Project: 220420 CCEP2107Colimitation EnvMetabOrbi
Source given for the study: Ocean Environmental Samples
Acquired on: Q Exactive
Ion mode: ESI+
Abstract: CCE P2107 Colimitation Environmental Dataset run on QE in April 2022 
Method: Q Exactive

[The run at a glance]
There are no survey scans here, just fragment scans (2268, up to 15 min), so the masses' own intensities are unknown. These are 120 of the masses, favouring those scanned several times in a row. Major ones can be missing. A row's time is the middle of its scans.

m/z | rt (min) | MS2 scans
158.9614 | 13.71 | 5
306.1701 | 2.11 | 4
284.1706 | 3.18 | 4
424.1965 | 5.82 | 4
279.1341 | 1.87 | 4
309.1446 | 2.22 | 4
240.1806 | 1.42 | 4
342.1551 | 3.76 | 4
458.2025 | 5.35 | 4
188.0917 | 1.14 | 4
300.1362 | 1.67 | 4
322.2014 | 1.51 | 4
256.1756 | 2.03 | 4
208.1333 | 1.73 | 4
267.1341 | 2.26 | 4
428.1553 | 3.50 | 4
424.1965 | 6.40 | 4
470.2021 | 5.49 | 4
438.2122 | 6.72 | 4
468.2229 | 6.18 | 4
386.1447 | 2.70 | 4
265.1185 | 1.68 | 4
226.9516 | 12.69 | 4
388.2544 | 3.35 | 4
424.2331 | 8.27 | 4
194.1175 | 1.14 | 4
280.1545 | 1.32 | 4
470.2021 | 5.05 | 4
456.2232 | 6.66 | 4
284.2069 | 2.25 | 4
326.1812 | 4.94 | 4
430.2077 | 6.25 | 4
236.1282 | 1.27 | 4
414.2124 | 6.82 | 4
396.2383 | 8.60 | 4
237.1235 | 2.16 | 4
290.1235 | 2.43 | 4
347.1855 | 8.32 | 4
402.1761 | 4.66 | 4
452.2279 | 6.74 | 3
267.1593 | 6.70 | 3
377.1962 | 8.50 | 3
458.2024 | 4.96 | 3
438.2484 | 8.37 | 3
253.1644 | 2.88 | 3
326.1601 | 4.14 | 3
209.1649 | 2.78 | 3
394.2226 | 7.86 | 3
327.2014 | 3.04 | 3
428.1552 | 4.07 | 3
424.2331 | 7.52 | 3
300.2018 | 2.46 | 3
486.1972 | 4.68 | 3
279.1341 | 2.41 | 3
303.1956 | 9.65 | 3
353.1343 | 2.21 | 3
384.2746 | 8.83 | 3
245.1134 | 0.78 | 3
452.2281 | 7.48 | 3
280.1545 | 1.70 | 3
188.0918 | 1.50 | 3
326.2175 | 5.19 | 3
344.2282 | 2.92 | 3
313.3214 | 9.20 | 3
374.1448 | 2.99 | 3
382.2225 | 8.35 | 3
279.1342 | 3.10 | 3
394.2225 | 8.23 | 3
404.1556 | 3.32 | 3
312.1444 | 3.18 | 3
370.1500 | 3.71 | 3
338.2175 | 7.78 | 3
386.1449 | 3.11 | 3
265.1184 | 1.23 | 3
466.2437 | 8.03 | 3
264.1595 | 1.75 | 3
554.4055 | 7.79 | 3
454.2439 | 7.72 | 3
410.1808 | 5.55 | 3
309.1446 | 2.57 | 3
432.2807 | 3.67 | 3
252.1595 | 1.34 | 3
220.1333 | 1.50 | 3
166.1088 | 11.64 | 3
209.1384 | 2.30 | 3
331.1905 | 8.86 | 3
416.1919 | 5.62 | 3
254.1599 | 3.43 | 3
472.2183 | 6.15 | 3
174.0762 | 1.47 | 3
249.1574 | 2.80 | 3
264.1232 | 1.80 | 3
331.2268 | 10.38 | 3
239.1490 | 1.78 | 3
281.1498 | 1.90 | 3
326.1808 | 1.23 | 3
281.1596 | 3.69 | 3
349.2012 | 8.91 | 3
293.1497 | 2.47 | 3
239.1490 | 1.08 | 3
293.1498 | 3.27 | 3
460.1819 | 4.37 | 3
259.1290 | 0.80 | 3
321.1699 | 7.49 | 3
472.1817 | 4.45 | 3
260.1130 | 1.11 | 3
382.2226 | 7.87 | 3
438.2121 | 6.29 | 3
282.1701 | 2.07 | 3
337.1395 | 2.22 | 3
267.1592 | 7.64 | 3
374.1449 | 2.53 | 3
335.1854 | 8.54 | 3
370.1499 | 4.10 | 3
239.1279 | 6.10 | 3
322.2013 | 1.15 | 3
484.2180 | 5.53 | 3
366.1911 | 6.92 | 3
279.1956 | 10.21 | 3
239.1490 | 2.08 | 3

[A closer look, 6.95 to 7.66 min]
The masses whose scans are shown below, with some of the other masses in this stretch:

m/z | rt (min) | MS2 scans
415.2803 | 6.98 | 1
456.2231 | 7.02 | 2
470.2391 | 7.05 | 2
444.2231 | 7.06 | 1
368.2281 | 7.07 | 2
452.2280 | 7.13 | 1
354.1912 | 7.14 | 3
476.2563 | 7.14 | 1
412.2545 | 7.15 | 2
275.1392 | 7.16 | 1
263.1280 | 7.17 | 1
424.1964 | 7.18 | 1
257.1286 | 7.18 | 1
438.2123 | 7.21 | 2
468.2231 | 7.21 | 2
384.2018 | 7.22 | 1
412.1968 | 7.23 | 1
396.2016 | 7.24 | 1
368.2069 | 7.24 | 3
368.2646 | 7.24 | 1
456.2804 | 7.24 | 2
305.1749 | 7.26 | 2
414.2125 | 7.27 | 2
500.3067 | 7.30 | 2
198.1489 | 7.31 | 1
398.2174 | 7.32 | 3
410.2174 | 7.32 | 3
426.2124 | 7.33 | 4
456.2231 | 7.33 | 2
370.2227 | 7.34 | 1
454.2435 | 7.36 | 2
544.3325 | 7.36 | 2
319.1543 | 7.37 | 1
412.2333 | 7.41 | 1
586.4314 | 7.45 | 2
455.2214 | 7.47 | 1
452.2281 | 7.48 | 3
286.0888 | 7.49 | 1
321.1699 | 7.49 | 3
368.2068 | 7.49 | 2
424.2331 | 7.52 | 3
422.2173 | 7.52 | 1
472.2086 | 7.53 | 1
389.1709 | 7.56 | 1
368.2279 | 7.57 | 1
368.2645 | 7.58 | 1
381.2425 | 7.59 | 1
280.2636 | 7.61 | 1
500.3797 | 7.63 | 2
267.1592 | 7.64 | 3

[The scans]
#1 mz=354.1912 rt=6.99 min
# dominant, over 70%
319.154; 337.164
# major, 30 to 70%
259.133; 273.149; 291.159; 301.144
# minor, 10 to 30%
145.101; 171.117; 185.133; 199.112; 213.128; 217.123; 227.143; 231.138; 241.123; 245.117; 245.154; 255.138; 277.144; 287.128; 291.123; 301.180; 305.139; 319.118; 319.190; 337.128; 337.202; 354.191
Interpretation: Ion C18H28NO6+, likely [M+NH4]+ of C18H24O6; structure open. Estimated probability 0.98.
Peaks: 145.101 C11H13+ | 171.117 C13H15+ (loss of C5H13NO6) | 185.133 C14H17+ (loss of C4H11NO6) | 213.128 C15H17O+ | 217.123 C14H17O2+ (loss of C4H11NO4) | 227.143 C16H19O+ | 231.138 C15H19O2+ (loss of C3H9NO4) | 241.123 C16H17O2+ | 245.117 C15H17O3+ | 245.154 C16H21O2+ (loss of C2H7NO4) | 255.138 C17H19O2+ | 259.133 C16H19O3+ | 273.149 C17H21O3+ | 277.144 C16H21O4+ (loss of C2H7NO2) | 287.128 C17H19O4+ | 291.123 C16H19O5+ | 291.159 C17H23O4+ (loss of CH5NO2) | 301.144 C18H21O4+ (loss of 2 H2O + NH3) | 305.139 C17H21O5+ | 319.154 C18H23O5+ (loss of H2O + NH3) | 337.164 C18H25O6+ (loss of NH3) | 354.191 C18H28NO6+ (precursor)

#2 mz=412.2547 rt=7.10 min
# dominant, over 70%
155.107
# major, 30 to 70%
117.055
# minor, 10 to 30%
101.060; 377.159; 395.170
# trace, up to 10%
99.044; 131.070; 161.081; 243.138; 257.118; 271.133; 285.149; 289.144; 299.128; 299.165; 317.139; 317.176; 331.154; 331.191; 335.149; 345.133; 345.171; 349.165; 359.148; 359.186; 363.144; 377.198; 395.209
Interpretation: Ion C18H38NO9+, likely [M+NH4]+ of C18H34O9; structure open. Estimated probability 0.90.
Peaks: 99.044 C5H7O2+ | 101.060 C5H9O2+ | 117.055 C5H9O3+ | 131.070 C6H11O3+ | 155.107 C9H15O2+ | 161.081 C7H13O4+

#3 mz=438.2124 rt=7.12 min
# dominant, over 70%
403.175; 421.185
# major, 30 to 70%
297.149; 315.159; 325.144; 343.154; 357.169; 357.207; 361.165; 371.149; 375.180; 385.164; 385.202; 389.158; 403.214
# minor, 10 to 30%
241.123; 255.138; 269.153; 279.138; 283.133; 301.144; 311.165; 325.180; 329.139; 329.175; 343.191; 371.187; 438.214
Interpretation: Ion C22H32NO8+, likely [M+NH4]+ of C22H28O8; structure open. Estimated probability 0.96.
Peaks: 241.123 C16H17O2+ (loss of C6H15NO6) | 255.138 C17H19O2+ (loss of C5H13NO6) | 279.138 C19H19O2+ | 297.149 C19H21O3+ | 301.144 C18H21O4+ (loss of C4H11NO4) | 311.165 C20H23O3+ | 315.159 C19H23O4+ (loss of C3H9NO4) | 325.144 C20H21O4+ | 325.180 C21H25O3+ | 329.139 C19H21O5+ | 329.175 C20H25O4+ (loss of C2H7NO4) | 343.154 C20H23O5+ | 343.191 C21H27O4+ (loss of CH5NO4) | 357.169 C21H25O5+ | 361.165 C20H25O6+ (loss of C2H7NO2) | 371.149 C21H23O6+ | 375.180 C21H27O6+ (loss of CH5NO2) | 403.175 C22H27O7+ (loss of H2O + NH3) | 421.185 C22H29O8+ (loss of NH3) | 438.214 C22H32NO8+ (precursor)

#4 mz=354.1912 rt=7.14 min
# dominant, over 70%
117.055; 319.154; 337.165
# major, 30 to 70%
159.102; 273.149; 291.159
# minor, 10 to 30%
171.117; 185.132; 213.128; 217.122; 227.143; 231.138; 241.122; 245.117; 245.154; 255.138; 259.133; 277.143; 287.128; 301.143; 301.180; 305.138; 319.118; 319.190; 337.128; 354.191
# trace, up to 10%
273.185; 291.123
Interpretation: Ion C18H28NO6+, likely [M+NH4]+ of C18H24O6; structure open. Estimated probability 0.95.
Peaks: 117.055 C5H9O3+ | 159.102 C8H15O3+ (loss of C10H13NO3) | 171.117 C13H15+ (loss of C5H13NO6) | 185.132 C14H17+ (loss of C4H11NO6) | 213.128 C15H17O+ | 217.122 C14H17O2+ (loss of C4H11NO4) | 227.143 C16H19O+ | 231.138 C15H19O2+ (loss of C3H9NO4) | 241.122 C16H17O2+ | 245.117 C15H17O3+ | 245.154 C16H21O2+ (loss of C2H7NO4) | 255.138 C17H19O2+ | 259.133 C16H19O3+ | 273.149 C17H21O3+ | 277.143 C16H21O4+ (loss of C2H7NO2) | 287.128 C17H19O4+ | 291.123 C16H19O5+ | 291.159 C17H23O4+ (loss of CH5NO2) | 301.143 C18H21O4+ (loss of 2 H2O + NH3) | 305.138 C17H21O5+ | 319.154 C18H23O5+ (loss of H2O + NH3) | 337.165 C18H25O6+ (loss of NH3) | 354.191 C18H28NO6+ (precursor)

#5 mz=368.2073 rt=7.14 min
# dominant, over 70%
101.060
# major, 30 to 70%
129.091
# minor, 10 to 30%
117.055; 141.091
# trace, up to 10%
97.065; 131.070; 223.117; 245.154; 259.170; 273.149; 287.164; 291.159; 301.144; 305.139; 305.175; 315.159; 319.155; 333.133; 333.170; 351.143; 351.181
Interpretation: Ion C19H30NO6+, likely [M+NH4]+ of C19H26O6; structure open. Estimated probability 0.94.
Peaks: 101.060 C5H9O2+ | 117.055 C5H9O3+ | 129.091 C7H13O2+ | 131.070 C6H11O3+ | 141.091 C8H13O2+ | 287.164 C18H23O3+ | 305.175 C18H25O4+ (loss of CH5NO2) | 315.159 C19H23O4+ (loss of 2 H2O + NH3) | 333.170 C19H25O5+ (loss of H2O + NH3) | 351.181 C19H27O6+ (loss of NH3)

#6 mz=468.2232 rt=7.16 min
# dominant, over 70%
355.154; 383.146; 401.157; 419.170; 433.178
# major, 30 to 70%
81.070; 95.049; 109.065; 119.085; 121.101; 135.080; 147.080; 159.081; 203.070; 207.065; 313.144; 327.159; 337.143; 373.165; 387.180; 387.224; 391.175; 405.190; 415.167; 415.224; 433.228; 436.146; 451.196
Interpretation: Ion C23H34NO9+, likely [M+NH4]+ of C23H30O9; structure open. Estimated probability 0.98.
Peaks: 81.070 C6H9+ | 95.049 C6H7O+ | 109.065 C7H9O+ | 119.085 C9H11+ | 121.101 C9H13+ | 135.080 C9H11O+ | 147.080 C10H11O+ | 159.081 C11H11O+ | 203.070 C12H11O3+ | 207.065 C11H11O4+ | 327.159 C20H23O4+ | 337.143 C21H21O4+ | 355.154 C21H23O5+ | 373.165 C21H25O6+ | 387.180 C22H27O6+ | 391.175 C21H27O7+ (loss of C2H7NO2) | 419.170 C22H27O8+ | 451.196 C23H31O9+ (loss of NH3)

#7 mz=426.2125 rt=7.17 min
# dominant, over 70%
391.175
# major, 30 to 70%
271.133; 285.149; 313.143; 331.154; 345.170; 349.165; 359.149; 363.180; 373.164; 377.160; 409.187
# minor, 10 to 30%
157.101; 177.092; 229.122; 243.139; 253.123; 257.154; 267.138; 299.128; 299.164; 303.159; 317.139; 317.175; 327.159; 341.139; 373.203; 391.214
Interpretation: Ion C21H32NO8+, likely [M+NH4]+ of C21H28O8; structure open. Estimated probability 0.97.
Peaks: 157.101 C12H13+ | 177.092 C11H13O2+ | 229.122 C15H17O2+ (loss of C6H15NO6) | 243.139 C16H19O2+ (loss of C5H13NO6) | 257.154 C17H21O2+ (loss of C4H11NO6) | 267.138 C18H19O2+ | 285.149 C18H21O3+ | 299.128 C18H19O4+ | 299.164 C19H23O3+ | 303.159 C18H23O4+ (loss of C3H9NO4) | 313.143 C19H21O4+ | 317.139 C18H21O5+ | 317.175 C19H25O4+ (loss of C2H7NO4) | 327.159 C20H23O4+ | 331.154 C19H23O5+ | 341.139 C20H21O5+ | 345.170 C20H25O5+ | 349.165 C19H25O6+ (loss of C2H7NO2) | 359.149 C20H23O6+ | 363.180 C20H27O6+ (loss of CH5NO2) | 373.164 C21H25O6+ (loss of 2 H2O + NH3) | 377.160 C20H25O7+ | 391.175 C21H27O7+ (loss of H2O + NH3) | 409.187 C21H29O8+ (loss of NH3)

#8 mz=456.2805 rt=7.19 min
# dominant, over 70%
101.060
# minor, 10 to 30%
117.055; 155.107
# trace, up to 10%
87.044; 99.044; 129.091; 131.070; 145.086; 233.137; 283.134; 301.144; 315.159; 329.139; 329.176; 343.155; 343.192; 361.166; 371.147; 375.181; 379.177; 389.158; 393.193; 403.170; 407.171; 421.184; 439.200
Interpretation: Ion C20H42NO10+, likely [M+NH4]+ of C20H38O10; structure open. Estimated probability 0.96.
Peaks: 101.060 C5H9O2+ | 117.055 C5H9O3+ | 131.070 C6H11O3+ | 145.086 C7H13O3+ | 155.107 C9H15O2+

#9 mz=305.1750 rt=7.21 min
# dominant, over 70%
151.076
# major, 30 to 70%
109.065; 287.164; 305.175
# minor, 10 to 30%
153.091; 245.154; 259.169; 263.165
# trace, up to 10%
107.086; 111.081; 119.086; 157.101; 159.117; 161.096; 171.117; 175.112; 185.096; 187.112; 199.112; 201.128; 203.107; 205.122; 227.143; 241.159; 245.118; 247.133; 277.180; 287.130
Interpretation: The ion is C18H25O4+. Estimated probability 1.00.
Peaks: 107.086 C8H11+ (loss of C10H14O4) | 109.065 C7H9O+ (loss of C11H16O3) | 111.081 C7H11O+ (loss of C11H14O3) | 119.086 C9H11+ (loss of C9H14O4) | 151.076 C9H11O2+ (loss of C9H14O2) | 153.091 C9H13O2+ (loss of C9H12O2) | 157.101 C12H13+ (loss of C6H12O4) | 159.117 C12H15+ (loss of C6H10O4) | 161.096 C11H13O+ (loss of C7H12O3) | 171.117 C13H15+ (loss of C5H10O4) | 175.112 C12H15O+ (loss of C6H10O3) | 185.096 C13H13O+ (loss of C5H12O3) | 187.112 C13H15O+ (loss of C5H10O3) | 199.112 C14H15O+ (loss of C4H10O3) | 201.128 C14H17O+ (loss of C4H8O3) | 203.107 C13H15O2+ (loss of C5H10O2) | 205.122 C13H17O2+ (loss of C5H8O2) | 227.143 C16H19O+ (loss of C2H6O3) | 241.159 C17H21O+ (loss of CH2O2 + H2O) | 245.154 C16H21O2+ (loss of C2H4O2) | 247.133 C15H19O3+ (loss of C3H6O) | 259.169 C17H23O2+ (loss of CH2O2) | 263.165 C16H23O3+ (loss of C2H2O) | 277.180 C17H25O3+ (loss of CO) | 287.164 C18H23O3+ (loss of H2O) | 305.175 C18H25O4+ (precursor)

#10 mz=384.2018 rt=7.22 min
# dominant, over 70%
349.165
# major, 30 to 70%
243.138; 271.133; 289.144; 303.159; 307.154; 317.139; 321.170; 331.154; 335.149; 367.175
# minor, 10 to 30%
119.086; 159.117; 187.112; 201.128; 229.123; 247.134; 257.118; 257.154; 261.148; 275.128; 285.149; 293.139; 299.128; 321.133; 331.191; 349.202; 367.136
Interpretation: Ion C19H30NO7+, likely [M+NH4]+ of C19H26O7; structure open. Estimated probability 0.98.
Peaks: 119.086 C9H11+ | 159.117 C12H15+ | 187.112 C13H15O+ (loss of C6H15NO6) | 201.128 C14H17O+ (loss of C5H13NO6) | 243.138 C16H19O2+ | 247.134 C15H19O3+ (loss of C4H11NO4) | 257.118 C16H17O3+ | 257.154 C17H21O2+ | 261.148 C16H21O3+ (loss of C3H9NO4) | 271.133 C17H19O3+ | 275.128 C16H19O4+ | 285.149 C18H21O3+ | 289.144 C17H21O4+ | 293.139 C16H21O5+ (loss of C3H9NO2) | 299.128 C18H19O4+ | 303.159 C18H23O4+ | 307.154 C17H23O5+ (loss of C2H7NO2) | 317.139 C18H21O5+ | 321.133 C17H21O6+ | 321.170 C18H25O5+ (loss of CH5NO2) | 331.154 C19H23O5+ (loss of 2 H2O + NH3) | 335.149 C18H23O6+ | 349.165 C19H25O6+ (loss of H2O + NH3) | 367.175 C19H27O7+ (loss of NH3)

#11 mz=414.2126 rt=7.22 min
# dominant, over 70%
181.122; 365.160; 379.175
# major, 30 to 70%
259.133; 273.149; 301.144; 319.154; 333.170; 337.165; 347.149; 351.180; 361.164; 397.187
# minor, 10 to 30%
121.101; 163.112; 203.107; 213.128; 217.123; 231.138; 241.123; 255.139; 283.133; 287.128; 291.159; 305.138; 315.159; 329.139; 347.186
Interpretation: Ion C20H32NO8+, likely [M+NH4]+ of C20H28O8; structure open. Estimated probability 0.96.
Peaks: 121.101 C9H13+ | 163.112 C11H15O+ | 181.122 C11H17O2+ | 203.107 C13H15O2+ | 213.128 C15H17O+ | 217.123 C14H17O2+ (loss of C6H15NO6) | 231.138 C15H19O2+ (loss of C5H13NO6) | 255.139 C17H19O2+ | 273.149 C17H21O3+ | 283.133 C18H19O3+ | 287.128 C17H19O4+ | 291.159 C17H23O4+ (loss of C3H9NO4) | 301.144 C18H21O4+ | 305.138 C17H21O5+ | 315.159 C19H23O4+ | 319.154 C18H23O5+ | 329.139 C19H21O5+ | 333.170 C19H25O5+ | 337.165 C18H25O6+ (loss of C2H7NO2) | 347.149 C19H23O6+ | 351.180 C19H27O6+ (loss of CH5NO2) | 361.164 C20H25O6+ (loss of 2 H2O + NH3) | 365.160 C19H25O7+ | 379.175 C20H27O7+ (loss of H2O + NH3)

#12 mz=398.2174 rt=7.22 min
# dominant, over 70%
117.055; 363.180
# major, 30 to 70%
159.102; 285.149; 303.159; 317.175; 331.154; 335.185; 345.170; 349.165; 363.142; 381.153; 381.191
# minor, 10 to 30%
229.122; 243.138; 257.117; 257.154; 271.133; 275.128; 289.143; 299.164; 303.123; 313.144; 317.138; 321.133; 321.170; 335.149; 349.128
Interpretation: Ion C20H32NO7+, likely [M+NH4]+ of C20H28O7; structure open. Estimated probability 0.96.
Peaks: 117.055 C5H9O3+ | 159.102 C8H15O3+ | 257.154 C17H21O2+ | 271.133 C17H19O3+ | 285.149 C18H21O3+ | 289.143 C17H21O4+ | 299.164 C19H23O3+ | 303.123 C17H19O5+ | 303.159 C18H23O4+ | 313.144 C19H21O4+ | 317.138 C18H21O5+ | 317.175 C19H25O4+ | 321.133 C17H21O6+ | 321.170 C18H25O5+ (loss of C2H7NO2) | 331.154 C19H23O5+ | 335.149 C18H23O6+ | 335.185 C19H27O5+ (loss of CH5NO2) | 345.170 C20H25O5+ (loss of 2 H2O + NH3) | 349.165 C19H25O6+ | 363.180 C20H27O6+ (loss of H2O + NH3) | 381.191 C20H29O7+ (loss of NH3)

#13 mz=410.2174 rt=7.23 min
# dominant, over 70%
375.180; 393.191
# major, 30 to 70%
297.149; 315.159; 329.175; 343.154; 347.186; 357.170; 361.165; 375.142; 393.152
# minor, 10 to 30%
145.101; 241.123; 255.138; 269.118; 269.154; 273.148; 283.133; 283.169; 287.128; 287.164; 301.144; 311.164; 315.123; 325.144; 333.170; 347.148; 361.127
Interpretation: Ion C21H32NO7+, likely [M+NH4]+ of C21H28O7; structure open. Estimated probability 0.95.
Peaks: 145.101 C11H13+ | 269.154 C18H21O2+ | 273.148 C17H21O3+ (loss of C4H11NO4) | 283.133 C18H19O3+ | 283.169 C19H23O2+ | 287.164 C18H23O3+ (loss of C3H9NO4) | 297.149 C19H21O3+ | 301.144 C18H21O4+ | 311.164 C20H23O3+ | 315.123 C18H19O5+ | 315.159 C19H23O4+ | 325.144 C20H21O4+ | 329.175 C20H25O4+ | 333.170 C19H25O5+ (loss of C2H7NO2) | 343.154 C20H23O5+ | 347.148 C19H23O6+ | 347.186 C20H27O5+ (loss of CH5NO2) | 357.170 C21H25O5+ (loss of 2 H2O + NH3) | 361.165 C20H25O6+ | 375.180 C21H27O6+ (loss of H2O + NH3) | 393.191 C21H29O7+ (loss of NH3)

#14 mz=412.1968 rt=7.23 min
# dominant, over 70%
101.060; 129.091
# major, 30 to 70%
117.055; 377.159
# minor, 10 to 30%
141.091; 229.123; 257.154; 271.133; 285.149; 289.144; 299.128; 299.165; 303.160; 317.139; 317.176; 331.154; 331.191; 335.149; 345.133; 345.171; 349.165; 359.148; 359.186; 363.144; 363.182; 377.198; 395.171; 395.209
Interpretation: Ion C20H30NO8+, likely [M+NH4]+ of C20H26O8; structure open. Estimated probability 0.98.
Peaks: 101.060 C5H9O2+ | 117.055 C5H9O3+ | 129.091 C7H13O2+ | 141.091 C8H13O2+ | 229.123 C15H17O2+ (loss of C5H13NO6) | 257.154 C17H21O2+ (loss of C3H9NO6) | 271.133 C17H19O3+ | 285.149 C18H21O3+ | 289.144 C17H21O4+ (loss of C3H9NO4) | 299.128 C18H19O4+ | 299.165 C19H23O3+ | 303.160 C18H23O4+ (loss of C2H7NO4) | 317.139 C18H21O5+ | 317.176 C19H25O4+ (loss of CH5NO4) | 331.154 C19H23O5+ | 335.149 C18H23O6+ (loss of C2H7NO2) | 345.133 C19H21O6+ | 349.165 C19H25O6+ (loss of CH5NO2) | 359.148 C20H23O6+ (loss of 2 H2O + NH3) | 363.144 C19H23O7+ | 377.159 C20H25O7+ (loss of H2O + NH3) | 395.171 C20H27O8+ (loss of NH3)

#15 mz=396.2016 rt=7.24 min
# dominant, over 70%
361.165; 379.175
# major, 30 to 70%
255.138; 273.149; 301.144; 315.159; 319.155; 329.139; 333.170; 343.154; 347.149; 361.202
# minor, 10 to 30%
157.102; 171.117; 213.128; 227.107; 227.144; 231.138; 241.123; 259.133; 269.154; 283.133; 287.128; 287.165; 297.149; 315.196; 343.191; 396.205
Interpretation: Ion C20H30NO7+, likely [M+NH4]+ of C20H26O7; structure open. Estimated probability 0.98.
Peaks: 157.102 C12H13+ | 171.117 C13H15+ | 213.128 C15H17O+ (loss of C5H13NO6) | 227.144 C16H19O+ (loss of C4H11NO6) | 231.138 C15H19O2+ (loss of C5H11NO5) | 255.138 C17H19O2+ | 259.133 C16H19O3+ (loss of C4H11NO4) | 269.154 C18H21O2+ | 273.149 C17H21O3+ (loss of C3H9NO4) | 283.133 C18H19O3+ | 287.128 C17H19O4+ | 287.165 C18H23O3+ (loss of C2H7NO4) | 297.149 C19H21O3+ | 301.144 C18H21O4+ | 315.159 C19H23O4+ | 319.155 C18H23O5+ (loss of C2H7NO2) | 329.139 C19H21O5+ | 333.170 C19H25O5+ (loss of CH5NO2) | 343.154 C20H23O5+ (loss of 2 H2O + NH3) | 347.149 C19H23O6+ | 361.165 C20H25O6+ (loss of H2O + NH3) | 379.175 C20H27O7+ (loss of NH3) | 396.205 C20H30NO7+ (precursor)

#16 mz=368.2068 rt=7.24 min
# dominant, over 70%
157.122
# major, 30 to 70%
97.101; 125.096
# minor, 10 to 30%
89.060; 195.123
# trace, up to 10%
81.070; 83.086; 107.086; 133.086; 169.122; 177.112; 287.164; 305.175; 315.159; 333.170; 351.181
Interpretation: Ion C19H30NO6+, likely [M+NH4]+ of C19H26O6; structure open. Estimated probability 0.97.
Peaks: 83.086 C6H11+ | 89.060 C4H9O2+ | 97.101 C7H13+ | 107.086 C8H11+ | 125.096 C8H13O+ | 133.086 C6H13O3+ | 157.122 C9H17O2+ | 169.122 C10H17O2+ (loss of C9H13NO4) | 195.123 C8H19O5+ (loss of C11H11NO) | 333.170 C19H25O5+ (loss of H2O + NH3)

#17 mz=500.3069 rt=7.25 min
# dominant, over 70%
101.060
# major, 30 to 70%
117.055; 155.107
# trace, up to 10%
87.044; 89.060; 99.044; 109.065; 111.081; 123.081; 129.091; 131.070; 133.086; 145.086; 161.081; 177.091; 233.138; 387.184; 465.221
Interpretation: Ion C22H46NO11+, likely [M+NH4]+ of C22H42O11; structure open. Estimated probability 0.94.
Peaks: 99.044 C5H7O2+ | 101.060 C5H9O2+ | 117.055 C5H9O3+ | 131.070 C6H11O3+ | 145.086 C7H13O3+ | 155.107 C9H15O2+

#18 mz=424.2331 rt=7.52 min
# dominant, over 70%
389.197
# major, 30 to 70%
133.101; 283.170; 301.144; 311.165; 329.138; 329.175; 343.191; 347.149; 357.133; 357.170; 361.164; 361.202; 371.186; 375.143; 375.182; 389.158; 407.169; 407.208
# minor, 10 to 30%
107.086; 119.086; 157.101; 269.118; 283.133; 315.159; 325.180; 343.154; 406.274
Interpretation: The ion is C22H34NO7+. Estimated probability 0.99.
Peaks: 107.086 C8H11+ | 119.086 C9H11+ | 133.101 C10H13+ | 157.101 C12H13+ | 283.170 C19H23O2+ | 311.165 C20H23O3+ | 315.159 C19H23O4+ | 325.180 C21H25O3+ | 329.138 C19H21O5+ | 329.175 C20H25O4+ | 343.154 C20H23O5+ | 343.191 C21H27O4+ | 347.149 C19H23O6+ | 357.170 C21H25O5+ | 361.164 C20H25O6+ | 361.202 C21H29O5+ (loss of CH5NO2) | 371.186 C22H27O5+ (loss of 2 H2O + NH3) | 389.197 C22H29O6+ (loss of H2O + NH3) | 407.208 C22H31O7+ (loss of NH3)

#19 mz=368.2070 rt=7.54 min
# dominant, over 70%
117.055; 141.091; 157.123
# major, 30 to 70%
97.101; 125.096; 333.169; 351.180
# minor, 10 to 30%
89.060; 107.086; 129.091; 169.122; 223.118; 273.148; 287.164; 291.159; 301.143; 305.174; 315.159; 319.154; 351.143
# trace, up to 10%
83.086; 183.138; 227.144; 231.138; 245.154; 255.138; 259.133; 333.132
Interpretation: Ion C19H30NO6+, likely [M+NH4]+ of C19H26O6; structure open. Estimated probability 0.97.
Peaks: 83.086 C6H11+ | 89.060 C4H9O2+ | 97.101 C7H13+ | 107.086 C8H11+ | 117.055 C5H9O3+ | 125.096 C8H13O+ | 129.091 C7H13O2+ | 141.091 C8H13O2+ | 157.123 C9H17O2+ | 169.122 C10H17O2+ (loss of C9H13NO4) | 183.138 C11H19O2+ (loss of C8H11NO4) | 223.118 C9H19O6+ (loss of C10H11N) | 227.144 C16H19O+ | 231.138 C15H19O2+ (loss of C4H11NO4) | 245.154 C16H21O2+ (loss of C3H9NO4) | 255.138 C17H19O2+ | 259.133 C16H19O3+ | 273.148 C17H21O3+ | 287.164 C18H23O3+ | 291.159 C17H23O4+ (loss of C2H7NO2) | 301.143 C18H21O4+ | 305.174 C18H25O4+ (loss of CH5NO2) | 315.159 C19H23O4+ (loss of 2 H2O + NH3) | 319.154 C18H23O5+ | 333.169 C19H25O5+ (loss of H2O + NH3) | 351.180 C19H27O6+ (loss of NH3)

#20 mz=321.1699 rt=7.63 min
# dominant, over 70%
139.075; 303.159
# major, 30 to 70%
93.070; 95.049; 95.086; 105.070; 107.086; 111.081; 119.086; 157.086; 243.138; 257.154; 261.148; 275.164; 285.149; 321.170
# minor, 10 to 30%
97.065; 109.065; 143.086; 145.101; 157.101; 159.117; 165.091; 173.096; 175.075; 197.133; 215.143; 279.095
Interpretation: The ion is C18H25O5+. Estimated probability 1.00.
Peaks: 93.070 C7H9+ | 95.049 C6H7O+ | 95.086 C7H11+ | 97.065 C6H9O+ | 105.070 C8H9+ | 107.086 C8H11+ | 109.065 C7H9O+ | 111.081 C7H11O+ | 119.086 C9H11+ | 139.075 C8H11O2+ (loss of C10H14O3) | 143.086 C11H11+ (loss of C7H14O5) | 145.101 C11H13+ (loss of C7H12O5) | 157.086 C8H13O3+ (loss of C10H12O2) | 157.101 C12H13+ (loss of C6H12O5) | 159.117 C12H15+ (loss of C6H10O5) | 165.091 C10H13O2+ (loss of C8H12O3) | 173.096 C12H13O+ (loss of C6H12O4) | 175.075 C11H11O2+ (loss of C7H14O3) | 197.133 C15H17+ (loss of C3H8O5) | 215.143 C15H19O+ (loss of C3H6O4) | 243.138 C16H19O2+ (loss of C2H6O3) | 257.154 C17H21O2+ (loss of CH2O2 + H2O) | 261.148 C16H21O3+ (loss of C2H4O2) | 275.164 C17H23O3+ (loss of CH2O2) | 285.149 C18H21O3+ (loss of 2 H2O) | 303.159 C18H23O4+ (loss of H2O) | 321.170 C18H25O5+ (precursor)

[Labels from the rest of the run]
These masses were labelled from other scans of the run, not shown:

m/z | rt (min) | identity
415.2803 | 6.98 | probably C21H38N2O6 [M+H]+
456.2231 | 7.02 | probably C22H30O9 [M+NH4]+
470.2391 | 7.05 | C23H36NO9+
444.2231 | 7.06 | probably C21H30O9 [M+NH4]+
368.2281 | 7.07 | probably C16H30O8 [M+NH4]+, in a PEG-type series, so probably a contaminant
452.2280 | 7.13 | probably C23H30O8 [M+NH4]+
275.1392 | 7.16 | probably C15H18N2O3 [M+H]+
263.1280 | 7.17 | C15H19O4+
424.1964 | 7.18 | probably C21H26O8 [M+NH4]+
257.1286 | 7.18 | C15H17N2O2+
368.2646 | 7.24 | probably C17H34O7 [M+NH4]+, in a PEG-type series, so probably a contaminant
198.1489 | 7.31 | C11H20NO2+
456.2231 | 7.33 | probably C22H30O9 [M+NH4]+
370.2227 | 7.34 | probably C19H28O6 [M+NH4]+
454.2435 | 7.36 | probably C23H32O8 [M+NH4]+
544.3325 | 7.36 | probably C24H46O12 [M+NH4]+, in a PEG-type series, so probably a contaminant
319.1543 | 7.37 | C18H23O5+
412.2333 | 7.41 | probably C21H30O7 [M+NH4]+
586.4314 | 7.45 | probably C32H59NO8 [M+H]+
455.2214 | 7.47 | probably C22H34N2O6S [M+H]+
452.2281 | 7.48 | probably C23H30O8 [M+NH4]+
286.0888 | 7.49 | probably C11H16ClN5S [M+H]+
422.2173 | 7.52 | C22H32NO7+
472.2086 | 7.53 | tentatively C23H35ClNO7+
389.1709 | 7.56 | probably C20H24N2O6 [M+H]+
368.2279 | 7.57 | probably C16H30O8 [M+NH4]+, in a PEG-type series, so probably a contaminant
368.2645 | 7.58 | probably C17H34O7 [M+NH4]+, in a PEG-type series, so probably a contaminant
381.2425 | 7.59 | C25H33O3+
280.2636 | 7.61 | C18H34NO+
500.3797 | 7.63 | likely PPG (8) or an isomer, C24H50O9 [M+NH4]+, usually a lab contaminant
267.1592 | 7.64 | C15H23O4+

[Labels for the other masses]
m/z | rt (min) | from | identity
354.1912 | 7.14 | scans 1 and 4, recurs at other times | probably C18H24O6 [M+NH4]+ (perhaps background, or a peak's tail)
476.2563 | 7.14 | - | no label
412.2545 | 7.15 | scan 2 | probably C18H34O9 [M+NH4]+, in a PEG-type series, so probably a contaminant
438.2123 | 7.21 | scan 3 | probably C22H28O8 [M+NH4]+
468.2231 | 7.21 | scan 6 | probably C23H30O9 [M+NH4]+
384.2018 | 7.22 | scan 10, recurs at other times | probably C19H26O7 [M+NH4]+ (perhaps background, or a peak's tail)
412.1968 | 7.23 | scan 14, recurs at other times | probably C20H26O8 [M+NH4]+ (perhaps background, or a peak's tail)
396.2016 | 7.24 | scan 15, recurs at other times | probably C20H26O7 [M+NH4]+ (perhaps background, or a peak's tail)
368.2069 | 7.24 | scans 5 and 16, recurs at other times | probably C19H26O6 [M+NH4]+ (perhaps background, or a peak's tail)
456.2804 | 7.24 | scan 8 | probably C20H38O10 [M+NH4]+, in a PEG-type series, so probably a contaminant
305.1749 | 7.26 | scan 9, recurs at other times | C18H25O4+ (perhaps background, or a peak's tail)
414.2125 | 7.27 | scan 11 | probably C20H28O8 [M+NH4]+
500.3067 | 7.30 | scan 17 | probably C22H42O11 [M+NH4]+, in a PEG-type series, so probably a contaminant
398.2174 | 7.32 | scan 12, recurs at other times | probably C20H28O7 [M+NH4]+ (perhaps background, or a peak's tail)
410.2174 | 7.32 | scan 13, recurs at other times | probably C21H28O7 [M+NH4]+ (perhaps background, or a peak's tail)
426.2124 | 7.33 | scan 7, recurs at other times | probably C21H28O8 [M+NH4]+ (perhaps background, or a peak's tail)
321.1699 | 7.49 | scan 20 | C18H25O5+
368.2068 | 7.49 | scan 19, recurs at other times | probably C19H26O6 [M+NH4]+ (perhaps background, or a peak's tail)
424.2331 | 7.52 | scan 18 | C22H34NO7+